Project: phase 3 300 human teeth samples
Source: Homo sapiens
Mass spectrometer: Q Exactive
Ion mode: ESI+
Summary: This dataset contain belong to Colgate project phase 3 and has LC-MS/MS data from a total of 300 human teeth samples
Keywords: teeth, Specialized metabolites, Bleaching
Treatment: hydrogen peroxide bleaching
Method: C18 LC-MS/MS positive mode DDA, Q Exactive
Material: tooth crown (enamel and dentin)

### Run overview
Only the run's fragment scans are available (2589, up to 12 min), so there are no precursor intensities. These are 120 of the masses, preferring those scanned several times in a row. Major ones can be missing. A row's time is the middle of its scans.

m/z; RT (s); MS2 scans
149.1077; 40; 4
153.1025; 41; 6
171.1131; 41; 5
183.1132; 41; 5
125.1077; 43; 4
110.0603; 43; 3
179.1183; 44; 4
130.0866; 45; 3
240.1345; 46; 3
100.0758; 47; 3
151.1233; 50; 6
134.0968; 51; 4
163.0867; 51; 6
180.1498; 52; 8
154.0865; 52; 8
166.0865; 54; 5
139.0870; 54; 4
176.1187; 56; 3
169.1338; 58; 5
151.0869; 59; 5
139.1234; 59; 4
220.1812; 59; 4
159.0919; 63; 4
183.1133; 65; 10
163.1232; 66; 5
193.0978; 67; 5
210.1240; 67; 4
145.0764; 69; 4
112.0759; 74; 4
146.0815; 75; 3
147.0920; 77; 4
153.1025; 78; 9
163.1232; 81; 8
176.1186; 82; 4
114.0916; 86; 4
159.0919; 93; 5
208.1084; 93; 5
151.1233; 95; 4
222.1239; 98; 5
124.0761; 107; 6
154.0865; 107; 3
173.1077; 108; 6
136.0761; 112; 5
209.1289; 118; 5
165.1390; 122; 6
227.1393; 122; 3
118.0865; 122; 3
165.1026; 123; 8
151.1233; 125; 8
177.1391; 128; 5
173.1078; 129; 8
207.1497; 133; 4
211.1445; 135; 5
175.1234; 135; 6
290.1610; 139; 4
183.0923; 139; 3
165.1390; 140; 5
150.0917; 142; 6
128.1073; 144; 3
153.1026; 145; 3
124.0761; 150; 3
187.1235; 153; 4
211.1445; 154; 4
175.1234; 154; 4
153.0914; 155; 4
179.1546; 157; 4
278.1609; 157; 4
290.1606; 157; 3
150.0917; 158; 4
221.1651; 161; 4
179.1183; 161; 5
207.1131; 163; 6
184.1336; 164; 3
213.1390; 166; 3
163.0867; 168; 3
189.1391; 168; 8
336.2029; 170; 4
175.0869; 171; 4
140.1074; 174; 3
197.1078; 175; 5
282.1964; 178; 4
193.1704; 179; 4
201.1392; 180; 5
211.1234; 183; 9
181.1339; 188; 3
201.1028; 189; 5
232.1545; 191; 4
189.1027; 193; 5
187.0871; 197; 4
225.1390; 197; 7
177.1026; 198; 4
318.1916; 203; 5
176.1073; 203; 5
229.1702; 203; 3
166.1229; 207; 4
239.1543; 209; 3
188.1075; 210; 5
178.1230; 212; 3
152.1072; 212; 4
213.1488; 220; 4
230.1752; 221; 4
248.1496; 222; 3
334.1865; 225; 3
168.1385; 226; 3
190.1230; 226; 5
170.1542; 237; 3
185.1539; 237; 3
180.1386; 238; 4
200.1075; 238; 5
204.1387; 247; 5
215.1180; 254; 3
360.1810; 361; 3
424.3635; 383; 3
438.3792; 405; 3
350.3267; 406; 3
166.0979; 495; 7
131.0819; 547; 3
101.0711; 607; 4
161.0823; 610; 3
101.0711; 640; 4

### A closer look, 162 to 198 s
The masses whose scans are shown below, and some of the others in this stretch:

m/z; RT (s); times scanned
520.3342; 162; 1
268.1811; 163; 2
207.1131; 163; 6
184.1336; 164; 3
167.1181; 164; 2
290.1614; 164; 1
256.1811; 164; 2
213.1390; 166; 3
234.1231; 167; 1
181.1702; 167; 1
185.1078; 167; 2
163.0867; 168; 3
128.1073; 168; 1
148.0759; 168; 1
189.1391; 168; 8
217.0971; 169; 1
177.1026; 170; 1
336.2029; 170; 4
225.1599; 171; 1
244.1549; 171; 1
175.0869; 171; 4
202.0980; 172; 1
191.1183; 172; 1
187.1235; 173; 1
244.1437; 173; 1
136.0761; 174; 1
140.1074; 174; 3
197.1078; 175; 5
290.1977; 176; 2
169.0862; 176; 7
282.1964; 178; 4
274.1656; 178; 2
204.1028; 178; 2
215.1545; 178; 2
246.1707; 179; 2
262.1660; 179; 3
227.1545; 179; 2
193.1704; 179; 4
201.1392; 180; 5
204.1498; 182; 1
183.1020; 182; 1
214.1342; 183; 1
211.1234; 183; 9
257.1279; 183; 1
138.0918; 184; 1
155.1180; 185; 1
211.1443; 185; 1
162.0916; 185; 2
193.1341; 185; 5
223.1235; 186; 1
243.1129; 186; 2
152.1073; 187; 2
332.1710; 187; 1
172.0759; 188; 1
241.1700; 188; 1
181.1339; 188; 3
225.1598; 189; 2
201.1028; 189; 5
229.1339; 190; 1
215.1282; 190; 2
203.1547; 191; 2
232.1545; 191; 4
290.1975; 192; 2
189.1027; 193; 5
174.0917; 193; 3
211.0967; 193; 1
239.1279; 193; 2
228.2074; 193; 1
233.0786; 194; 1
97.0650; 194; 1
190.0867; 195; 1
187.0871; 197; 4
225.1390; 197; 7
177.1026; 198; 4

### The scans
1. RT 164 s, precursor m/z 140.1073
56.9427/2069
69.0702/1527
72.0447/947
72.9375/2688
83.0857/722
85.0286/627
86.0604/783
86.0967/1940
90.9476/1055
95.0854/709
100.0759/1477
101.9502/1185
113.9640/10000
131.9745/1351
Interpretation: Ion formula probably C8H14NO+. Much of the strong signal is not assigned to this ion.

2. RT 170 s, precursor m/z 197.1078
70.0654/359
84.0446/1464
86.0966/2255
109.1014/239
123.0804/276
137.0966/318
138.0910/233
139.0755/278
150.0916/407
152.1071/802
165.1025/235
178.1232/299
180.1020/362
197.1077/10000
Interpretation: Ion formula probably C13H13N2+. Another ion of the same compound would help confirm this.

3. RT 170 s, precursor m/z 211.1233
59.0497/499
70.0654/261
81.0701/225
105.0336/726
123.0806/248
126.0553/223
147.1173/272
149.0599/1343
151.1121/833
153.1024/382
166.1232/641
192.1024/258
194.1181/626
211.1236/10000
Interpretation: Ion formula probably C14H15N2+. Another ion of the same compound would help confirm this.

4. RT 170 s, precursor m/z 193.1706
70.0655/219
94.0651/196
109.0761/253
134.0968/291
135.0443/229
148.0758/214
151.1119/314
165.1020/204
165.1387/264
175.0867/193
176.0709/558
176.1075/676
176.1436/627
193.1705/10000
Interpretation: The ion is C12H21N2+. This scan alone may not settle the call.

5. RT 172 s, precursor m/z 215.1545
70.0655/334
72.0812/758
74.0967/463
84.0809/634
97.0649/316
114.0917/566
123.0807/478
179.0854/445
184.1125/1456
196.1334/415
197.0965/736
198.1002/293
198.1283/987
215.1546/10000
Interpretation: C14H19N2+; most likely C14H18N2 as [M+H]+. No structure assigned.
Peak formulas, by exact mass:
  215.1546 precursor
  198.1283 C14H16N+
  184.1125 C13H14N+
  84.0809 C5H10N+
  74.0967 C4H12N+
  72.0812 C4H10N+
  70.0655 C4H8N+

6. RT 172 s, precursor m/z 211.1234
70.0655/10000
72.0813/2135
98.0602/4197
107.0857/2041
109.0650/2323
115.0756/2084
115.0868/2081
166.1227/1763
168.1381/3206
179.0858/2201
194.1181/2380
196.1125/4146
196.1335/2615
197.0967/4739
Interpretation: Ion formula probably C14H15N2+. Another ion of the same compound would help confirm this. Much of the strong signal is not assigned to this ion.

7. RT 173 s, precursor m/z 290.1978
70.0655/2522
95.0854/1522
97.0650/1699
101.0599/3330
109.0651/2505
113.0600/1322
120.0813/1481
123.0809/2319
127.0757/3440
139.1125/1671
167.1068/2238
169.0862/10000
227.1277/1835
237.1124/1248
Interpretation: The ion is C14H28NO5+.
Peak formulas, by exact mass:
  227.1277 C12H19O4+
  139.1125 C9H15O+
  127.0757 C7H11O2+
  123.0809 C8H11O+
  113.0600 C6H9O2+
  109.0651 C7H9O+
  101.0599 C5H9O2+
  97.0650 C6H9O+
  95.0854 C7H11+

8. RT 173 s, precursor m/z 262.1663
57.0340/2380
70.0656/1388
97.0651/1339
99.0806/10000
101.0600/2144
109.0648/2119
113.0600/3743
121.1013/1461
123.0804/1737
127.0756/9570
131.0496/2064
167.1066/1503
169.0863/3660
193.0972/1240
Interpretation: Small ions: 127.0756 C7H11O2+, 113.0600 C6H9O2+, 101.0600 C5H9O2+, 99.0806 C6H11O+, 97.0651 C6H9O+, 70.0656 C4H8N+, 57.0340 C3H5O+.

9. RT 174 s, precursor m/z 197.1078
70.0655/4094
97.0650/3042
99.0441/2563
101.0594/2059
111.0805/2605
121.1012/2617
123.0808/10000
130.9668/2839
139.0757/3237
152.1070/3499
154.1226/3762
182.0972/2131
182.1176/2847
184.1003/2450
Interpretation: Ion formula probably C13H13N2+. Another ion of the same compound would help confirm this. Much of the strong signal is not assigned to this ion.

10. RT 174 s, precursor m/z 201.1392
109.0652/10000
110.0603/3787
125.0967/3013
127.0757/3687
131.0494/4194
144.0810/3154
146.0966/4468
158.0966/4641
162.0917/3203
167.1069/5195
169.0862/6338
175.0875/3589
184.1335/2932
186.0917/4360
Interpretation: Ion formula probably C13H17N2+. This scan alone may not settle the call. Much of the strong signal is not assigned to this ion.

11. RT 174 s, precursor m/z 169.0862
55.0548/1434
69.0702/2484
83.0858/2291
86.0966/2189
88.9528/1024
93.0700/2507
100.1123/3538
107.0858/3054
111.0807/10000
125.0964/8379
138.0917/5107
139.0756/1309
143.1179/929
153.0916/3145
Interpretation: Precursor loses CH2O to 139.0756, CO2 to 125.0964, C3H2O3 to 83.0858. Small ions: 153.0916 C9H13O2+, 125.0964 C8H13O+, 111.0807 C7H11O+, 107.0858 C8H11+, 93.0700 C7H9+, 83.0858 C6H11+, 69.0702 C5H9+, 55.0548 C4H7+.

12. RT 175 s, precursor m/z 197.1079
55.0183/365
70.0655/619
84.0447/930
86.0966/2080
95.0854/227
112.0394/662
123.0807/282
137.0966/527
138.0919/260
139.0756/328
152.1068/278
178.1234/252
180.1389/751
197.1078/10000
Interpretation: Ion formula probably C13H13N2+. Another ion of the same compound would help confirm this.

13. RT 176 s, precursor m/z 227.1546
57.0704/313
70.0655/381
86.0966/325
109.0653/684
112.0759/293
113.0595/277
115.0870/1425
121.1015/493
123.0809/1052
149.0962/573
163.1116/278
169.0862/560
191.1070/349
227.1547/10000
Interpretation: Ion formula probably C15H19N2+. This scan alone may not settle the call.

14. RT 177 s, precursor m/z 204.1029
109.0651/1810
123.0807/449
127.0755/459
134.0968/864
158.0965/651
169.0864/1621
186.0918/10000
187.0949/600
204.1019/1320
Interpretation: C12H14NO2+; most likely C12H13NO2 as [M+H]+. No structure assigned.
Ranked candidates for C12H13NO2 [M+H]+:
  3-[(phenylamino)methylidene]pentane-2,4-dione, CC(=O)C(=CNc1ccccc1)C(C)=O 25%
  not listed 75%
Peak formulas, by exact mass:
  204.1019 precursor
  186.0918 C12H12NO+
  158.0965 C11H12N+
  134.0968 C9H12N+
  127.0755 C7H11O2+
  123.0807 C8H11O+
  109.0651 C7H9O+

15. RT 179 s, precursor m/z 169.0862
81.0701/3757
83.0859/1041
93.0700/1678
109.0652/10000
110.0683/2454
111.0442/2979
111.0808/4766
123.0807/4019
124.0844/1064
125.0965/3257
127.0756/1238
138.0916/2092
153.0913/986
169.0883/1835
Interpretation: C9H13O3+; most likely C9H12O3 as [M+H]+. No structure assigned.
Peak formulas, by exact mass:
  169.0883 precursor
  127.0756 C7H11O2+
  125.0965 C8H13O+
  123.0807 C8H11O+
  111.0808 C7H11O+
  111.0442 C6H7O2+
  109.0652 C7H9O+
  93.0700 C7H9+
  83.0859 C6H11+
  81.0701 C6H9+

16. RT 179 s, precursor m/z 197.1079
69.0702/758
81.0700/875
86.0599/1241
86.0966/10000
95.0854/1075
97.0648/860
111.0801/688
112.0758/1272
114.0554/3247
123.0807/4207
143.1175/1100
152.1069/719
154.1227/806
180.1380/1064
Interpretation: Ion formula probably C13H13N2+. Another ion of the same compound would help confirm this. Much of the strong signal is not assigned to this ion.

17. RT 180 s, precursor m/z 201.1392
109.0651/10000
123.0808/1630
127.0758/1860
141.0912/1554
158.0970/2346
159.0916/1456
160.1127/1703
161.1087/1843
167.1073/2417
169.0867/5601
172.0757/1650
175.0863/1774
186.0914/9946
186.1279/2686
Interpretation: Precursor loses C3H6 to 159.0916. Small ions: 160.1127 C11H14N+, 159.0916 C10H11N2+, 158.0970 C11H12N+.

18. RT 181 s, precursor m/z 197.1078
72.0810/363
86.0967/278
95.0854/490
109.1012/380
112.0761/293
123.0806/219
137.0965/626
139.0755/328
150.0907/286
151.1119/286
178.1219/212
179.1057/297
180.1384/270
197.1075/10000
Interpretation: Ion formula probably C13H13N2+. Another ion of the same compound would help confirm this.

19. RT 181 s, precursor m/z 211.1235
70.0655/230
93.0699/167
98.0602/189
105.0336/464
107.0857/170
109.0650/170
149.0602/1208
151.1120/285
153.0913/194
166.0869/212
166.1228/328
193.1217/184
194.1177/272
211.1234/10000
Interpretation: Ion formula probably C14H15N2+. Another ion of the same compound would help confirm this.

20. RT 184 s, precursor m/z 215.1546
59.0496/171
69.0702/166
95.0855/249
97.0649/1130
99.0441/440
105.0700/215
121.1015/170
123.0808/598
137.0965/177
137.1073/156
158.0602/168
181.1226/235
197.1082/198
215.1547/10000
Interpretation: Ion formula probably C14H19N2+. This scan alone may not settle the call.

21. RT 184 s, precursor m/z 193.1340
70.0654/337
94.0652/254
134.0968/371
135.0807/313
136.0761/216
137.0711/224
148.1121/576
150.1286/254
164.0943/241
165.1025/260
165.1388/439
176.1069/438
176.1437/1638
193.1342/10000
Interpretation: The ion is C11H17N2O+. This scan alone may not settle the call.
Peak formulas, by exact mass:
  193.1342 precursor
  176.1069 C11H14NO+
  165.1388 C10H17N2+
  165.1025 C9H13N2O+
  164.0943 C9H12N2O+•
  150.1286 C10H16N+
  148.1121 C10H14N+
  137.0711 C7H9N2O+
  136.0761 C8H10NO+
  135.0807 C9H11O+
  134.0968 C9H12N+
  94.0652 C6H8N+
  70.0654 C4H8N+

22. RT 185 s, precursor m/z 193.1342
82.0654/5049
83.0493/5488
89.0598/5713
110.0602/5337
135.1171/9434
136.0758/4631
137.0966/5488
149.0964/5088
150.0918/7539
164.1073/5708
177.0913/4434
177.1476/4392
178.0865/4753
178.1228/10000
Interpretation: Ion formula probably C11H17N2O+. This scan alone may not settle the call.
Peak formulas, by exact mass:
  164.1073 C10H14NO+
  150.0918 C9H12NO+
  149.0964 C10H13O+
  137.0966 C9H13O+
  136.0758 C8H10NO+
  135.1171 C10H15+
  110.0602 C6H8NO+
  83.0493 C5H7O+
  82.0654 C5H8N+

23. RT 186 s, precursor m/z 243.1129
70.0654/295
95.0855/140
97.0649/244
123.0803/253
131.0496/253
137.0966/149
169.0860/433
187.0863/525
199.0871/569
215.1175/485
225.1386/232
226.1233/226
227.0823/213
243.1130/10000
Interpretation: C14H15N2O2+; most likely C14H14N2O2 as [M+H]+. No structure assigned. This scan alone may not settle the call.
Peak formulas, by exact mass:
  243.1130 precursor
  227.0823 C13H11N2O2+
  215.1175 C13H15N2O+
  199.0871 C12H11N2O+
  187.0863 C11H11N2O+
  131.0496 C9H7O+
  123.0803 C8H11O+
  97.0649 C6H9O+
  95.0855 C7H11+
  70.0654 C4H8N+

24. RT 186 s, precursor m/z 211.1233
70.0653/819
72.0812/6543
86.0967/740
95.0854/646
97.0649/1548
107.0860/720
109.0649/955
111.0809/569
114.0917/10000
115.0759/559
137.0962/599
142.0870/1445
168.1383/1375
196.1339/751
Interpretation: Ion formula probably C14H15N2+. This scan alone may not settle the call. Much of the strong signal is not assigned to this ion.

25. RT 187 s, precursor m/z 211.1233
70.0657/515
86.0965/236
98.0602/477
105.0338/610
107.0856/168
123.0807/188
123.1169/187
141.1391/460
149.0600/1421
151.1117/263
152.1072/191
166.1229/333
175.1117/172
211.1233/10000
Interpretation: The ion is C14H15N2+. Another ion of the same compound would help confirm this.

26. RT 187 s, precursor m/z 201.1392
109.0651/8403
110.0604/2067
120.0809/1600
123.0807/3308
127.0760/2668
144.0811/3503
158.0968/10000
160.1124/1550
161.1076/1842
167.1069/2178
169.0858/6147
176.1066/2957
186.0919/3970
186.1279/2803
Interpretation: Ion formula probably C13H17N2+. This scan alone may not settle the call. Much of the strong signal is not assigned to this ion.

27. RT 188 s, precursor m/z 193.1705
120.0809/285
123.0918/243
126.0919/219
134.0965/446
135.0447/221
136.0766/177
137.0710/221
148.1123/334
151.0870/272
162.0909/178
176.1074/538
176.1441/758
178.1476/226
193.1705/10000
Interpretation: Ion formula probably C12H21N2+.
Peak formulas, by exact mass:
  193.1705 precursor
  176.1441 C12H18N+
  148.1123 C10H14N+
  134.0965 C9H12N+
  123.0918 C7H11N2+
  120.0809 C8H10N+

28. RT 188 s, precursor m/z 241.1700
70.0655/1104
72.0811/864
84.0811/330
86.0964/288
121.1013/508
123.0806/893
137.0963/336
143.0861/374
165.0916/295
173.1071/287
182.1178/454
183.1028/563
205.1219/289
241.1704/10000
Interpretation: The ion is C16H21N2+. This scan alone may not settle the call.

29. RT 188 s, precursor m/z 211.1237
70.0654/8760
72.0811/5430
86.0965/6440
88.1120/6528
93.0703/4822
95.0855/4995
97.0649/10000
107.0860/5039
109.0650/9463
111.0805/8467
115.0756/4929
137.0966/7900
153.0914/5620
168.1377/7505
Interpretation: Ion formula probably C14H15N2+. This scan alone may not settle the call. Much of the strong signal is not assigned to this ion.

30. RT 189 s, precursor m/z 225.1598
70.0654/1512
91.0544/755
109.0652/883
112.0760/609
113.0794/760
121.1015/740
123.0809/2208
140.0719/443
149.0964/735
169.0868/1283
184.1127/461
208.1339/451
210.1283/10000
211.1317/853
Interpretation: The ion is C12H21N2O2+. This scan alone may not settle the call. Much of the strong signal is not assigned to this ion.

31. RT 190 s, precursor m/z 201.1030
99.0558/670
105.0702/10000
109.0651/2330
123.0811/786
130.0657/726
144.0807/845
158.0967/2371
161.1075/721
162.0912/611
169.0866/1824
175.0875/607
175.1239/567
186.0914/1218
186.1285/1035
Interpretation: Ion formula probably C12H13N2O+. This scan alone may not settle the call.
Peak formulas, by exact mass:
  175.0875 C10H11N2O+
  162.0912 C10H12NO+
  158.0967 C11H12N+
  144.0807 C10H10N+
  130.0657 C9H8N+
  123.0811 C8H11O+
  109.0651 C7H9O+
  105.0702 C8H9+
  99.0558 C4H7N2O+

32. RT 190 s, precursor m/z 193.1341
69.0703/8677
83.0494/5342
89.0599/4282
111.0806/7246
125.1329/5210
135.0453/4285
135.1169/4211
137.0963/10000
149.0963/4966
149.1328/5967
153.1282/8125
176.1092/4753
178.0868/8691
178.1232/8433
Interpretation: C11H17N2O+; most likely C11H16N2O as [M+H]+. No structure assigned.
Ranked candidates for C11H16N2O [M+H]+:
  Ortho-Methoxyphenylpiperazine, COc1ccccc1N1CCNCC1 9%
  Para-Methoxyphenylpiperazine, COc1ccc(N2CCNCC2)cc1 7%
  not listed 84%
Peak formulas, by exact mass:
  153.1282 C10H17O+
  149.0963 C10H13O+
  137.0963 C9H13O+
  135.1169 C10H15+
  125.1329 C9H17+
  111.0806 C7H11O+
  83.0494 C5H7O+
  69.0703 C5H9+

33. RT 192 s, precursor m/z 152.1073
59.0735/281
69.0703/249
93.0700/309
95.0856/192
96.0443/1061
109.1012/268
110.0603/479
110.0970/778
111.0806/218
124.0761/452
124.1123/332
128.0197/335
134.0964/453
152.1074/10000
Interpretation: The ion is C9H14NO+.
Peak formulas, by exact mass:
  152.1074 precursor
  134.0964 C9H12N+
  124.1123 C8H14N+
  124.0761 C7H10NO+
  111.0806 C7H11O+
  110.0970 C7H12N+
  110.0603 C6H8NO+
  109.1012 C8H13+
  96.0443 C5H6NO+
  95.0856 C7H11+
  93.0700 C7H9+
  69.0703 C5H9+

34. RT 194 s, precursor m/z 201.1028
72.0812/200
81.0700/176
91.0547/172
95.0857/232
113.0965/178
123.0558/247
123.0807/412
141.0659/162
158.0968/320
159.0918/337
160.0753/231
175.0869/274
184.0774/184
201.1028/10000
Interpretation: The ion is C12H13N2O+.
Peak formulas, by exact mass:
  201.1028 precursor
  175.0869 C10H11N2O+
  160.0753 C10H10NO+
  159.0918 C10H11N2+
  158.0968 C11H12N+
  123.0807 C8H11O+
  123.0558 C6H7N2O+
  91.0547 C7H7+
  81.0700 C6H9+

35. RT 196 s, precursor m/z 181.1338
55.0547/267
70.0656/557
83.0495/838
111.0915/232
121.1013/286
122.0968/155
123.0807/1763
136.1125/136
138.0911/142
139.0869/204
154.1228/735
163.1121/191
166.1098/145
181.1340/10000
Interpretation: The ion is C10H17N2O+.
Peak formulas, by exact mass:
  181.1340 precursor
  154.1228 C9H16NO+
  139.0869 C7H11N2O+
  138.0911 C8H12NO+
  136.1125 C9H14N+
  123.0807 C8H11O+
  122.0968 C8H12N+
  121.1013 C9H13+
  111.0915 C6H11N2+
  83.0495 C5H7O+
  70.0656 C4H8N+
  55.0547 C4H7+

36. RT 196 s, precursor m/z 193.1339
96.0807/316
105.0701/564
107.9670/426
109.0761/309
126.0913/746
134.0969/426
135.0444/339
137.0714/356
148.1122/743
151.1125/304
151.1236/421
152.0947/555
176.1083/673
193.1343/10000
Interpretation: Ion formula probably C11H17N2O+.
Peak formulas, by exact mass:
  193.1343 precursor
  176.1083 C11H14NO+
  152.0947 C8H12N2O+•
  151.1236 C9H15N2+
  151.1125 C10H15O+
  148.1122 C10H14N+
  137.0714 C7H9N2O+
  134.0969 C9H12N+
  126.0913 C7H12NO+
  109.0761 C6H9N2+
  105.0701 C8H9+
  96.0807 C6H10N+

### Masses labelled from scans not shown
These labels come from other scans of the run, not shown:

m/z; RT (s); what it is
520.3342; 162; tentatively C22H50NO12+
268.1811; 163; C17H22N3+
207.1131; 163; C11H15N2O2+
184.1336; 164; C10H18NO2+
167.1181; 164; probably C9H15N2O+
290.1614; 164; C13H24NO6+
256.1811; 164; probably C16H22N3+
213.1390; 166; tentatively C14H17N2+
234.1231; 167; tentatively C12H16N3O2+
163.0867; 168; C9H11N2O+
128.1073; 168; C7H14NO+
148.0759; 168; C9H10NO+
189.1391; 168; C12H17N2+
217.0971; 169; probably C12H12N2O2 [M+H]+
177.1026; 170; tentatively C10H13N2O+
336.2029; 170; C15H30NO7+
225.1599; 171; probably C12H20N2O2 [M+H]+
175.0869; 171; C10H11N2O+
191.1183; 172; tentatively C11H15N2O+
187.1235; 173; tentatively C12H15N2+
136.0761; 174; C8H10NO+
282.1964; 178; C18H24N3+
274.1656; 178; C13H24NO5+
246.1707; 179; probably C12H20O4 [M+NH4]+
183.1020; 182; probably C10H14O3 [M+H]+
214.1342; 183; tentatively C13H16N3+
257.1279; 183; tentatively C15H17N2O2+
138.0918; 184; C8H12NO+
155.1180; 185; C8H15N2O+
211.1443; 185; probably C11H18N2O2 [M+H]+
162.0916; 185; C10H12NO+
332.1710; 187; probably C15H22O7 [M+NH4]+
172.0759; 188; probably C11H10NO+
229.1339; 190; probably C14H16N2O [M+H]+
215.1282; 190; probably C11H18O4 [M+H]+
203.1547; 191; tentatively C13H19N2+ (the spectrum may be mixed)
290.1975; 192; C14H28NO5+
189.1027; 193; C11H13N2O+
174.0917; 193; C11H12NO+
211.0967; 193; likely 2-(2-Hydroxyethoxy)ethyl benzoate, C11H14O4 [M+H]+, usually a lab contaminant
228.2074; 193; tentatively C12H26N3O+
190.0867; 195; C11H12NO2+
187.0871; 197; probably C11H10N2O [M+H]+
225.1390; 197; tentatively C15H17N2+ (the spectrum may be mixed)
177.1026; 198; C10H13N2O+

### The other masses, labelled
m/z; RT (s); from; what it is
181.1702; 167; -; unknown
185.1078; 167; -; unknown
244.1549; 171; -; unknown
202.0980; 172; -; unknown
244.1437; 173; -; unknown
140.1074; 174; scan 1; tentatively C8H14NO+ (the spectrum may be mixed)
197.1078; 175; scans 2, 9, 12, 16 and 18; tentatively C13H13N2+
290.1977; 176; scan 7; C14H28NO5+
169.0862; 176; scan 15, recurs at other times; probably C9H12O3 [M+H]+ (perhaps background, or a peak's tail)
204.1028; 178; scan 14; probably C12H13NO2 [M+H]+
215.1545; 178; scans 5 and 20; probably C14H18N2 [M+H]+
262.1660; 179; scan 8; unknown
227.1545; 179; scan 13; tentatively C15H19N2+
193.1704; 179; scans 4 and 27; probably C12H21N2+
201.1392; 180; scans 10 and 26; tentatively C13H17N2+ (the spectrum may be mixed)
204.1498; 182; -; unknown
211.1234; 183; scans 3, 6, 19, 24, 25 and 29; tentatively C14H15N2+
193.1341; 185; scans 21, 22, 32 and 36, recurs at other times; probably C11H16N2O [M+H]+ (perhaps background, or a peak's tail)
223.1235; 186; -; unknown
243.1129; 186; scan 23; probably C14H14N2O2 [M+H]+
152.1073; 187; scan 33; C9H14NO+
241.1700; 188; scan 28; probably C16H21N2+
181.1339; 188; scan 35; C10H17N2O+
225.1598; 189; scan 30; probably C12H21N2O2+ (the spectrum may be mixed)
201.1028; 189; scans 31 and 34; tentatively C12H13N2O+
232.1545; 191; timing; probably [M+NH4]+ of the molecule that gives 215.1282 (C11H18O4)
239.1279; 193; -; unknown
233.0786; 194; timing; probably [M+Na]+ of the molecule that gives 211.0967 (likely 2-(2-Hydroxyethoxy)ethyl benzoate), usually a lab contaminant
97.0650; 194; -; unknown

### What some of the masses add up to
- At 190 s, 2 masses probably come from one molecule, C11H18O4: 215.1282 [M+H]+ and 232.1545 [M+NH4]+.
- At 193 s, 2 masses probably come from one molecule, likely 2-(2-Hydroxyethoxy)ethyl benzoate (C11H14O4), usually a lab contaminant: 211.0967 [M+H]+ and 233.0786 [M+Na]+.